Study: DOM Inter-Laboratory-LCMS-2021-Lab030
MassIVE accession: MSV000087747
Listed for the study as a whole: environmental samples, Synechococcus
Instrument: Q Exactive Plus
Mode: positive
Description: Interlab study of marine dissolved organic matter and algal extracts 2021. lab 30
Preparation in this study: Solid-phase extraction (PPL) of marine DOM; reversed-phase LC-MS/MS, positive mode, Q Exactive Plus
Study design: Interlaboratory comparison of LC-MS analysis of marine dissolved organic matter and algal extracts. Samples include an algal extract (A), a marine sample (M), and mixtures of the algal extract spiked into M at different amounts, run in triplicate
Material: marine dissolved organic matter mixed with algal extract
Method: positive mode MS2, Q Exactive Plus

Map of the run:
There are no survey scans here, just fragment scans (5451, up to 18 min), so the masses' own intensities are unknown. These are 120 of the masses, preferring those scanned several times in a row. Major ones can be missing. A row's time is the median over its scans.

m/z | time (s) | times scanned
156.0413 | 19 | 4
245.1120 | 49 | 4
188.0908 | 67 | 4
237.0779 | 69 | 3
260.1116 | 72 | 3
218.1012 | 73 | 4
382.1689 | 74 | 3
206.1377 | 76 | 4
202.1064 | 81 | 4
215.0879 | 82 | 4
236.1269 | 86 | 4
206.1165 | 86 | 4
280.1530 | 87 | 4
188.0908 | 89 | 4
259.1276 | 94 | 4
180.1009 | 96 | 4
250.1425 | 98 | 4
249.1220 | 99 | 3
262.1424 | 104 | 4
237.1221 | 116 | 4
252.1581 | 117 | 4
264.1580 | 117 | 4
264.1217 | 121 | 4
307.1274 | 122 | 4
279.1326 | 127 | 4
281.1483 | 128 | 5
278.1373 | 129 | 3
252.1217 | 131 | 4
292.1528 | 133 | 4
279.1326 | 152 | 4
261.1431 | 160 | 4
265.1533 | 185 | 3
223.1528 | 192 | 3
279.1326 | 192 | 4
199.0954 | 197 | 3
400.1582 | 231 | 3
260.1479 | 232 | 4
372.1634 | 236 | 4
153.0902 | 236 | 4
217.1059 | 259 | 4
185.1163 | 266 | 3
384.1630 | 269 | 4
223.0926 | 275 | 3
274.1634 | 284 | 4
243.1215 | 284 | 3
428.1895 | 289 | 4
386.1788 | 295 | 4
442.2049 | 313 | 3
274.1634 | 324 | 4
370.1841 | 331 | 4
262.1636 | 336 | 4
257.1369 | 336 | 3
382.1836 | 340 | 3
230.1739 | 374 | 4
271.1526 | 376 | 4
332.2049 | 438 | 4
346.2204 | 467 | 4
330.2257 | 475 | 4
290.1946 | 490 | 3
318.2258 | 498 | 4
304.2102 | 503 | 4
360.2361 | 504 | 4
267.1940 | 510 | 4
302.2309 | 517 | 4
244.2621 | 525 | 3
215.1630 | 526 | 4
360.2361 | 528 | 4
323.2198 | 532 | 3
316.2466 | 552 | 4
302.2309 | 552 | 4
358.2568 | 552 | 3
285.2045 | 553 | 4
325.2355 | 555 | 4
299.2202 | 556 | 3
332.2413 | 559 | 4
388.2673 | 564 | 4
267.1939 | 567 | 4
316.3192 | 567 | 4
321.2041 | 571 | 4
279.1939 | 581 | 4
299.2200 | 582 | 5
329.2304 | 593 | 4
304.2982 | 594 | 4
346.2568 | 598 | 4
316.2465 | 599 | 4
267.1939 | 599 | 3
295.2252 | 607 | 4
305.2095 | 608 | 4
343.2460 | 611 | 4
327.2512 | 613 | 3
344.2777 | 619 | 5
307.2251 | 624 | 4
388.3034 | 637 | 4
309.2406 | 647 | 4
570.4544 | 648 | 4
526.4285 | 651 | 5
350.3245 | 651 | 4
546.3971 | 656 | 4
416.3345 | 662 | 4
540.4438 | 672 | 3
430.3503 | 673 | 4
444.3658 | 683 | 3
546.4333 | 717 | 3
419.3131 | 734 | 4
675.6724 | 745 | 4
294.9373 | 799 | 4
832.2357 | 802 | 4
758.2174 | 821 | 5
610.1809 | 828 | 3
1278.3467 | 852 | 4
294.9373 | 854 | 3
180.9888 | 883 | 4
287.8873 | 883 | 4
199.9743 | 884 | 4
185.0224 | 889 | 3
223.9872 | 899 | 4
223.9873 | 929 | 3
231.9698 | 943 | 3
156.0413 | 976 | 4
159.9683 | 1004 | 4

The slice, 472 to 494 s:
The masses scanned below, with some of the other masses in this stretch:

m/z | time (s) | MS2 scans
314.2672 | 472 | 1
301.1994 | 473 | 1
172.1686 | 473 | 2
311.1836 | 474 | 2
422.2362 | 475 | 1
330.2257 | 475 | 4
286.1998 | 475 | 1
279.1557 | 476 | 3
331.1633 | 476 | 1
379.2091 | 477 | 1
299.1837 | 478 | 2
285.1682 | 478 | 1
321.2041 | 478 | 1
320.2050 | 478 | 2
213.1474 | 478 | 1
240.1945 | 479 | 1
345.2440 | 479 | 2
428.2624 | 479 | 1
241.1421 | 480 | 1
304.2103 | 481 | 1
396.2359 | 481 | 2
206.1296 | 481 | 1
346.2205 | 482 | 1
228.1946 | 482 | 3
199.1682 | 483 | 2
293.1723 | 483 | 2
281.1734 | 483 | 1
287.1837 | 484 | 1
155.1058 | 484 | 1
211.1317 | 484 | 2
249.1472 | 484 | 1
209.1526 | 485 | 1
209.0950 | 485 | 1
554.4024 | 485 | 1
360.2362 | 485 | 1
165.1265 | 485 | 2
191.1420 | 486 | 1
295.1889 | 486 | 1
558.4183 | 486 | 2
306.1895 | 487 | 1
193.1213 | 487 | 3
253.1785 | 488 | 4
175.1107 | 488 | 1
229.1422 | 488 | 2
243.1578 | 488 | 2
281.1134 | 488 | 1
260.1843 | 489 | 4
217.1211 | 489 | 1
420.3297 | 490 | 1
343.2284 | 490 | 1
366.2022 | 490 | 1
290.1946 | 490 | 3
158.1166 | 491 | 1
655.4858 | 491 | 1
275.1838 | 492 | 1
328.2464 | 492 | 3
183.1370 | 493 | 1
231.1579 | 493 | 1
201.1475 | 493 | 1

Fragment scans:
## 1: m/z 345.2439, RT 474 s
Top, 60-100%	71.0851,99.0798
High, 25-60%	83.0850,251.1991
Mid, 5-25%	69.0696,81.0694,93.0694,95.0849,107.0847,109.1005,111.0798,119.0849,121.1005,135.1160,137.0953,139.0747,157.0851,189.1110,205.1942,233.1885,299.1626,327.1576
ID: Fragments with one fitting formula: 135.1160 C10H15+, 111.0798 C7H11O+, 99.0798 C6H11O+, 83.0850 C6H11+, 71.0851 C5H11+. Tentative formulas, best first: C19H37O3S+, score 0.38.

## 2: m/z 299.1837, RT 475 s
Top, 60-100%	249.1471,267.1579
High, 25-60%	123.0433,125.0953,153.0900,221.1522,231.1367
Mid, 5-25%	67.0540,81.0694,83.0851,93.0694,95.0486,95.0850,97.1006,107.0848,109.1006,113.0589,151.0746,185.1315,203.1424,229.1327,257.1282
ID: Losses from the precursor: CH4O to 267.1579. Fragments: 267.1579 C15H23O4+, 249.1471 C15H21O3+, 231.1367 C15H19O2+, 221.1522 C14H21O2+, 153.0900 C9H13O2+, 123.0433 C7H7O2+. Likely formula C16H26O5 ([M+H]+, ion C16H27O5+). Estimated probability 0.88.

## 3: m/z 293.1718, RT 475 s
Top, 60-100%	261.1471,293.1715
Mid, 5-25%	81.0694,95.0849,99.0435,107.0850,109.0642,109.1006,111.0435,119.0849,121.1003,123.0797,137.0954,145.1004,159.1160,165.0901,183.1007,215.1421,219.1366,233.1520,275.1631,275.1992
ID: Fragment formulas: 275.1631 C17H23O3+, 261.1471 C16H21O3+, 219.1366 C14H19O2+, 183.1007 C10H15O3+, 109.0642 C7H9O+, 81.0694 C6H9+. The ion is C17H25O4+. Estimated probability 1.00.

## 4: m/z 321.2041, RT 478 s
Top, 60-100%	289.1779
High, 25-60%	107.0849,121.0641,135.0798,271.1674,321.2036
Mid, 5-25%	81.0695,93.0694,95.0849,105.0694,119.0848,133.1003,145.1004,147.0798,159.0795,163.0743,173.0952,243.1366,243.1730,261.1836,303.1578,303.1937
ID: Assigned ions: 289.1779 C18H25O3+, 271.1674 C18H23O2+, 135.0798 C9H11O+, 121.0641 C8H9O+, 107.0849 C8H11+, 93.0694 C7H9+. The ion is C19H29O4+. Estimated probability 1.00.

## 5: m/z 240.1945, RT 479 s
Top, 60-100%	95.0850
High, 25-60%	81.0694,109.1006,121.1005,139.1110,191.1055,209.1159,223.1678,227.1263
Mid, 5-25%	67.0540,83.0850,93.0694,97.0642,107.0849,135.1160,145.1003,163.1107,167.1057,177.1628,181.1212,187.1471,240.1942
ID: Peaks explained: 95.0850 C7H11+, 81.0694 C6H9+. The ion is C14H26NO2+. Estimated probability 0.99.

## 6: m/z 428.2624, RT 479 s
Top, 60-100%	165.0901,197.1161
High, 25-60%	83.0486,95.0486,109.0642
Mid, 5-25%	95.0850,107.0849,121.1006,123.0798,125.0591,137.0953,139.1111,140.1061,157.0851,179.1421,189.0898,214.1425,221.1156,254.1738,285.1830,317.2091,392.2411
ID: Assigned product ions: 197.1161 C11H17O3+, 165.0901 C10H13O2+, 83.0486 C5H7O+. Likely formula C22H37NO7 ([M+H]+, ion C22H38NO7+). Estimated probability 0.89.

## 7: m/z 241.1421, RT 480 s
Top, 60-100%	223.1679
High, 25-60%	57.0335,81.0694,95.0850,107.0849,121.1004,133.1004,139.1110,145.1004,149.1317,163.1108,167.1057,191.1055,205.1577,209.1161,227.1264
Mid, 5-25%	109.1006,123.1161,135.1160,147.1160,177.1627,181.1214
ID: Losses from the precursor: CH4O to 209.1161, C2H4O2 to 181.1214, C5H8O4 to 109.1006, C6H10O4 to 95.0850. The ion is C13H21O4+. Estimated probability 1.00.

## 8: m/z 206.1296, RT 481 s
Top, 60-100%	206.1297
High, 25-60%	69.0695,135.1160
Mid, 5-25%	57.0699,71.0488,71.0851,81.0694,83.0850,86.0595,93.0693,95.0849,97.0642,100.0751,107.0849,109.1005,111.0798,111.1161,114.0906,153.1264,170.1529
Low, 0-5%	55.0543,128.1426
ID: Losses from the precursor: HCl to 170.1529. Fragments with one fitting formula: 153.1264 C10H17O+, 135.1160 C10H15+, 111.1161 C8H15+, 97.0642 C6H9O+, 69.0695 C5H9+. Tentative formulas, best first: C10H21ClNO+, score 0.15.

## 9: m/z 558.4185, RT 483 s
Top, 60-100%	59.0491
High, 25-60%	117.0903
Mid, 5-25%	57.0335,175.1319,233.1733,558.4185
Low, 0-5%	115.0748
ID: Fragment formulas: 175.1319 C9H19O3+, 117.0903 C6H13O2+, 59.0491 C3H7O+. C27H56O10, seen as [M+NH4]+; assigned to PPG (9), CC(O)COC(C)COC(C)COC(C)COC(C)COC(C)COC(C)COC(C)COC(C)CO. Estimated probability 0.97. Class: Organooxygen compounds.
Candidates for C27H56O10 [M+NH4]+, with the chance of each:
  PPG (9), CC(O)COC(C)COC(C)COC(C)COC(C)COC(C)COC(C)COC(C)COC(C)CO, p=0.97
  other, p=0.03

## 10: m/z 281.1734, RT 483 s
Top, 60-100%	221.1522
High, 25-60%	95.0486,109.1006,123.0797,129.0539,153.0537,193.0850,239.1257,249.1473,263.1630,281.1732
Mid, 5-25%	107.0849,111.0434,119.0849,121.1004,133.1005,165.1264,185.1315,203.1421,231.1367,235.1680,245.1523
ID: Assigned ions: 263.1630 C16H23O3+, 249.1473 C15H21O3+, 221.1522 C14H21O2+, 129.0539 C6H9O3+. The ion is C16H25O4+. Estimated probability 1.00.

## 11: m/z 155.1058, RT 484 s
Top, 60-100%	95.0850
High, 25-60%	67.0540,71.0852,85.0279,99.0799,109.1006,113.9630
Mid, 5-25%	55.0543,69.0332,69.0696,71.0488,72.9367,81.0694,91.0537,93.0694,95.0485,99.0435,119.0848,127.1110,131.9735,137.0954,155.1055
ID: Fragment formulas: 109.1006 C8H13+, 99.0799 C6H11O+, 95.0850 C7H11+, 85.0279 C4H5O2+, 71.0852 C5H11+, 67.0540 C5H7+. The ion is C9H15O2+. Estimated probability 1.00.

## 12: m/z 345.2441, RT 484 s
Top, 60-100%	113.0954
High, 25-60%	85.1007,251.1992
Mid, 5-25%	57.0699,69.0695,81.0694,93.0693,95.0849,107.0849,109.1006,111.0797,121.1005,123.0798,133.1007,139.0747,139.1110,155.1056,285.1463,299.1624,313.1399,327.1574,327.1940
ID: Fragments with one fitting formula: 155.1056 C9H15O2+, 113.0954 C7H13O+, 95.0849 C7H11+, 85.1007 C6H13+, 57.0699 C4H9+. Tentative formulas, best first: C19H37O3S+, score 0.44.

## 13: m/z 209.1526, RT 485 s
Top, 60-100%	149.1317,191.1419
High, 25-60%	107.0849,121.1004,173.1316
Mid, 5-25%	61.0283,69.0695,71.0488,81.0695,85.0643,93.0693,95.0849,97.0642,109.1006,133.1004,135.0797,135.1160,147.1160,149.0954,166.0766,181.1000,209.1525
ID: Peaks explained: 191.1419 C13H19O+, 173.1316 C13H17+, 149.1317 C11H17+, 107.0849 C8H11+. The ion is C13H21O2+. Estimated probability 1.00.

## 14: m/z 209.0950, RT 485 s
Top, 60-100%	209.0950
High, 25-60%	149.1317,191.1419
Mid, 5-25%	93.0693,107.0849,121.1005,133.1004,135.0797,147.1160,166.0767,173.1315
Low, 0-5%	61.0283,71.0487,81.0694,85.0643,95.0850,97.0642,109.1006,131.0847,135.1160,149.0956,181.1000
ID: Assigned ions: 181.1000 C14H13+, 93.0693 C7H9+, 71.0487 C4H7O+. Ion formula probably C15H13O+.

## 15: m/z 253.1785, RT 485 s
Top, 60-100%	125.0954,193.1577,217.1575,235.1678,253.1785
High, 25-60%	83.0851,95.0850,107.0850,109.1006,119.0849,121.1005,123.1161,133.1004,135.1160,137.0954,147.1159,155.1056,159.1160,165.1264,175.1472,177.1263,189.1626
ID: Assigned ions: 235.1678 C15H23O2+, 217.1575 C15H21O+, 193.1577 C13H21O+, 125.0954 C8H13O+. The ion is C15H25O3+. Estimated probability 1.00.

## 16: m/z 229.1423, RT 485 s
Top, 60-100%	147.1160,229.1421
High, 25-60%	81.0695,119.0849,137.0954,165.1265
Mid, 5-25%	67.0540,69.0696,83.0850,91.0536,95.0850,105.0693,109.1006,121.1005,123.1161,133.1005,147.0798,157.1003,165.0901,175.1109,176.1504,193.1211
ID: Assigned ions: 165.1265 C11H17O+, 147.1160 C11H15+. The ion is C12H21O4+. Estimated probability 1.00.

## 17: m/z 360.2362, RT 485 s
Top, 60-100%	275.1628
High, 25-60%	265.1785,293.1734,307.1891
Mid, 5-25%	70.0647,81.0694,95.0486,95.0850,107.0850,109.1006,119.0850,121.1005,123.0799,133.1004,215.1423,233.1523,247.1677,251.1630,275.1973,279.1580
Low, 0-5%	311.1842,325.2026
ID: Peaks explained: 307.1891 C18H27O4+, 275.1628 C17H23O3+. Likely formula C18H30O6 ([M+NH4]+, ion C18H34NO6+). Estimated probability 0.99.

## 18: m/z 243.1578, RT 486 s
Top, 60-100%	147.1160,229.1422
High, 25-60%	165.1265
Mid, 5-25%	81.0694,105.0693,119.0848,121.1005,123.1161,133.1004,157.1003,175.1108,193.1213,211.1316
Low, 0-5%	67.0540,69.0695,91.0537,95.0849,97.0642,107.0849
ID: Fragment formulas: 229.1422 C12H21O4+, 165.1265 C11H17O+, 147.1160 C11H15+. A weak lead: FA 12:2;O2 methyl ester, C13H22O4, [M+H]+. Estimated probability 0.55.

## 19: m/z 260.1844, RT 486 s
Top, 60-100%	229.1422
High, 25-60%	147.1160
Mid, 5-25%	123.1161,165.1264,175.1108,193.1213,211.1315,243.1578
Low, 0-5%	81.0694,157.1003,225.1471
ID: Fragment formulas: 229.1422 C12H21O4+, 165.1264 C11H17O+, 147.1160 C11H15+. The ion is C13H26NO4+. Estimated probability 1.00.

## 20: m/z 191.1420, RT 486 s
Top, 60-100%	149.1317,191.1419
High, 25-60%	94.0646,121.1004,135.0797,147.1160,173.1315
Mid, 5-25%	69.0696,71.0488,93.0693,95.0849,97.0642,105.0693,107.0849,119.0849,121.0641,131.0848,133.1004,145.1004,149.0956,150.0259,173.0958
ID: The ion is C13H19O+. Estimated probability 1.00.

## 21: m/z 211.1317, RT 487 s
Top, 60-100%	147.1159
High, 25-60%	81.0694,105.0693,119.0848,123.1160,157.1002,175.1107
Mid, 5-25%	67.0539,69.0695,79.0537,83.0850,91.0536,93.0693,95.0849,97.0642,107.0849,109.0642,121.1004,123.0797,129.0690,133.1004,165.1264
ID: Assigned ions: 147.1159 C11H15+, 81.0694 C6H9+. The ion is C12H19O3+. Estimated probability 1.00.

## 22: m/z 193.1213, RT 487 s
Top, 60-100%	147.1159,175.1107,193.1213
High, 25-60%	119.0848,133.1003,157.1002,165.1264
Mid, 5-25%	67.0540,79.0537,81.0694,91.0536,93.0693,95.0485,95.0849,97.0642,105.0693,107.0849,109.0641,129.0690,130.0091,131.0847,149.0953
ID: Assigned product ions: 175.1107 C12H15O+, 157.1002 C12H13+, 147.1159 C11H15+, 133.1003 C10H13+. The ion is C12H17O2+. Estimated probability 1.00.

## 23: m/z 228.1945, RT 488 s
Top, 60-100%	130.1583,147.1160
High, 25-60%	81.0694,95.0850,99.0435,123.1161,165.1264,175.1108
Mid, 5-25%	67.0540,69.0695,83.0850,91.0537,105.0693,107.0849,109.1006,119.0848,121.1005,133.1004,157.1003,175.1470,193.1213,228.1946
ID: Peaks explained: 165.1264 C11H17O+, 147.1160 C11H15+, 99.0435 C5H7O2+. The ion is C13H26NO2+. Estimated probability 1.00.

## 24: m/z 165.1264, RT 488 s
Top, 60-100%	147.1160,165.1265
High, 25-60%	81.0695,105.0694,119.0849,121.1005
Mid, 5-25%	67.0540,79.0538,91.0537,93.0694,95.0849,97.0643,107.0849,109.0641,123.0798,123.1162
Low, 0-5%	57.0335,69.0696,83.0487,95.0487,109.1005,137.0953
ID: Assigned ions: 147.1160 C11H15+, 119.0849 C9H11+, 105.0694 C8H9+, 81.0695 C6H9+. The ion is C11H17O+. Estimated probability 1.00. Class: Organooxygen compounds.

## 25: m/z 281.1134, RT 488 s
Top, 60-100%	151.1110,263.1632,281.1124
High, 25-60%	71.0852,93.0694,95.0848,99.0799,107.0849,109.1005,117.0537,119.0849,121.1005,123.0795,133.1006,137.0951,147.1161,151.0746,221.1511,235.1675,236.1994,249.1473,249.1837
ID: Fragments with one fitting formula: 151.1110 C10H15O+, 147.1161 C11H15+, 123.0795 C8H11O+, 99.0799 C6H11O+, 71.0852 C5H11+.

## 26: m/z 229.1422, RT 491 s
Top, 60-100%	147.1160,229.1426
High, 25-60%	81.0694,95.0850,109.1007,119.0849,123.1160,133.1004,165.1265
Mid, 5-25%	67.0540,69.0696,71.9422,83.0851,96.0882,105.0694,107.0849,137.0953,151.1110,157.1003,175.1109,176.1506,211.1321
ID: Peaks explained: 165.1265 C11H17O+, 147.1160 C11H15+. The ion is C12H21O4+. Estimated probability 1.00.

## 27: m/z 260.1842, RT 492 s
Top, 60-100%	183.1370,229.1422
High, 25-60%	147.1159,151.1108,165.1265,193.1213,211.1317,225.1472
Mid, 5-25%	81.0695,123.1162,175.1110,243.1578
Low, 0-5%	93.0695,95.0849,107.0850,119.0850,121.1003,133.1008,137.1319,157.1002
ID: Assigned ions: 229.1422 C12H21O4+, 225.1472 C13H21O3+, 211.1317 C12H19O3+, 193.1213 C12H17O2+, 183.1370 C11H19O2+, 165.1265 C11H17O+. The ion is C13H26NO4+. Estimated probability 1.00.

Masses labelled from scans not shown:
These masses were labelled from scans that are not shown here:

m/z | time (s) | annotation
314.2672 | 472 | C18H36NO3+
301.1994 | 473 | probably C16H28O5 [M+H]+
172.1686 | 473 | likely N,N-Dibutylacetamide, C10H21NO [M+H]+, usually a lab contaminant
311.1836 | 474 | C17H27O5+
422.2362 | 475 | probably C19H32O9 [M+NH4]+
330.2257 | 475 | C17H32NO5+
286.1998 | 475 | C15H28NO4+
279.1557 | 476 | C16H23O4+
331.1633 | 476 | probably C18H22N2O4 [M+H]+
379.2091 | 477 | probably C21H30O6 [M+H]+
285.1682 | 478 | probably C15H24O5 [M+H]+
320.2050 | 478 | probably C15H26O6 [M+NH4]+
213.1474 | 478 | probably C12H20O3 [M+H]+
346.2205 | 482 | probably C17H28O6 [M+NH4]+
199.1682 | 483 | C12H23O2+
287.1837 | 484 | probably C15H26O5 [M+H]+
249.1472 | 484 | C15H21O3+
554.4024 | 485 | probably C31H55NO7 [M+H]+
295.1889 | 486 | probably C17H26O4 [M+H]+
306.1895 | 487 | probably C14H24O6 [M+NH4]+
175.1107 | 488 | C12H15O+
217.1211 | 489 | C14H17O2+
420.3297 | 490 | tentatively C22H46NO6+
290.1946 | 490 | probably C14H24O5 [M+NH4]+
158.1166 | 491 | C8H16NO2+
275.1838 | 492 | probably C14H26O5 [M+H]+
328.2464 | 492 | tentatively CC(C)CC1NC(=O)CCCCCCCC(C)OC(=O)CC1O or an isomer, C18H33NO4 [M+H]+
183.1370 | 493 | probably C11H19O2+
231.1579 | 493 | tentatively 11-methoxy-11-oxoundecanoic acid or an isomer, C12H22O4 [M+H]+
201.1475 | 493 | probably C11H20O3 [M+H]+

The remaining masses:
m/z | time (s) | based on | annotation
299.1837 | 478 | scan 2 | probably C16H26O5 [M+H]+
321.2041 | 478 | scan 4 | C19H29O4+
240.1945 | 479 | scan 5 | C14H26NO2+
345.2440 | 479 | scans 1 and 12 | unknown
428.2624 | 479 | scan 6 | probably C22H37NO7 [M+H]+
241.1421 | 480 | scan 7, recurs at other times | C13H21O4+ (perhaps background, or a peak's tail)
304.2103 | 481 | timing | probably [M+NH4]+ of the molecule that gives 287.1837 (C15H26O5)
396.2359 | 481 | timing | probably [M+NH4]+ of the molecule that gives 379.2091 (C21H30O6)
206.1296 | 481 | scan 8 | unknown
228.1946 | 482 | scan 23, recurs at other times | C13H26NO2+ (perhaps background, or a peak's tail)
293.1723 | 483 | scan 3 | C17H25O4+
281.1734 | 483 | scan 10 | C16H25O4+
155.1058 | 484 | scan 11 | C9H15O2+
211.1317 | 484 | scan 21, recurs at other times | C12H19O3+ (perhaps background, or a peak's tail)
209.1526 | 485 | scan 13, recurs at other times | C13H21O2+ (perhaps background, or a peak's tail)
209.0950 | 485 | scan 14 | tentatively C15H13O+
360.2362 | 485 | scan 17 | probably C18H30O6 [M+NH4]+
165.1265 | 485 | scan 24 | C11H17O+
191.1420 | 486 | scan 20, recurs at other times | C13H19O+ (perhaps background, or a peak's tail)
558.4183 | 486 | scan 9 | PPG (9), C27H56O10 [M+NH4]+, usually a lab contaminant
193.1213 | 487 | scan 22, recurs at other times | C12H17O2+ (perhaps background, or a peak's tail)
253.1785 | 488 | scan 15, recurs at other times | C15H25O3+ (perhaps background, or a peak's tail)
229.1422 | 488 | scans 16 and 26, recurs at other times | C12H21O4+ (perhaps background, or a peak's tail)
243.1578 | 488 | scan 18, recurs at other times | tentatively FA 12:2;O2 methyl ester, C13H22O4 [M+H]+ (perhaps background, or a peak's tail)
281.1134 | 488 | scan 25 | unknown
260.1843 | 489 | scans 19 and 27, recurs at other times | C13H26NO4+ (perhaps background, or a peak's tail)
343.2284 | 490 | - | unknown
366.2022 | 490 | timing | probably [M+K]+ of the molecule that gives 328.2464 (tentatively CC(C)CC1NC(=O)CCCCCCCC(C)OC(=O)CC1O or an isomer)
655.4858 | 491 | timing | probably [2M+H]+ of the molecule that gives 328.2464 (tentatively CC(C)CC1NC(=O)CCCCCCCC(C)OC(=O)CC1O or an isomer)

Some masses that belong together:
- At 477 s, 2 masses probably come from one molecule, C21H30O6: 379.2091 [M+H]+ and 396.2359 [M+NH4]+.
- At 484 s, 2 masses probably come from one molecule, C15H26O5: 287.1837 [M+H]+ and 304.2103 [M+NH4]+.
- At 492 s, 3 masses probably come from one molecule, tentatively CC(C)CC1NC(=O)CCCCCCCC(C)OC(=O)CC1O or an isomer (C18H33NO4): 328.2464 [M+H]+, 366.2022 [M+K]+ and 655.4858 [2M+H]+.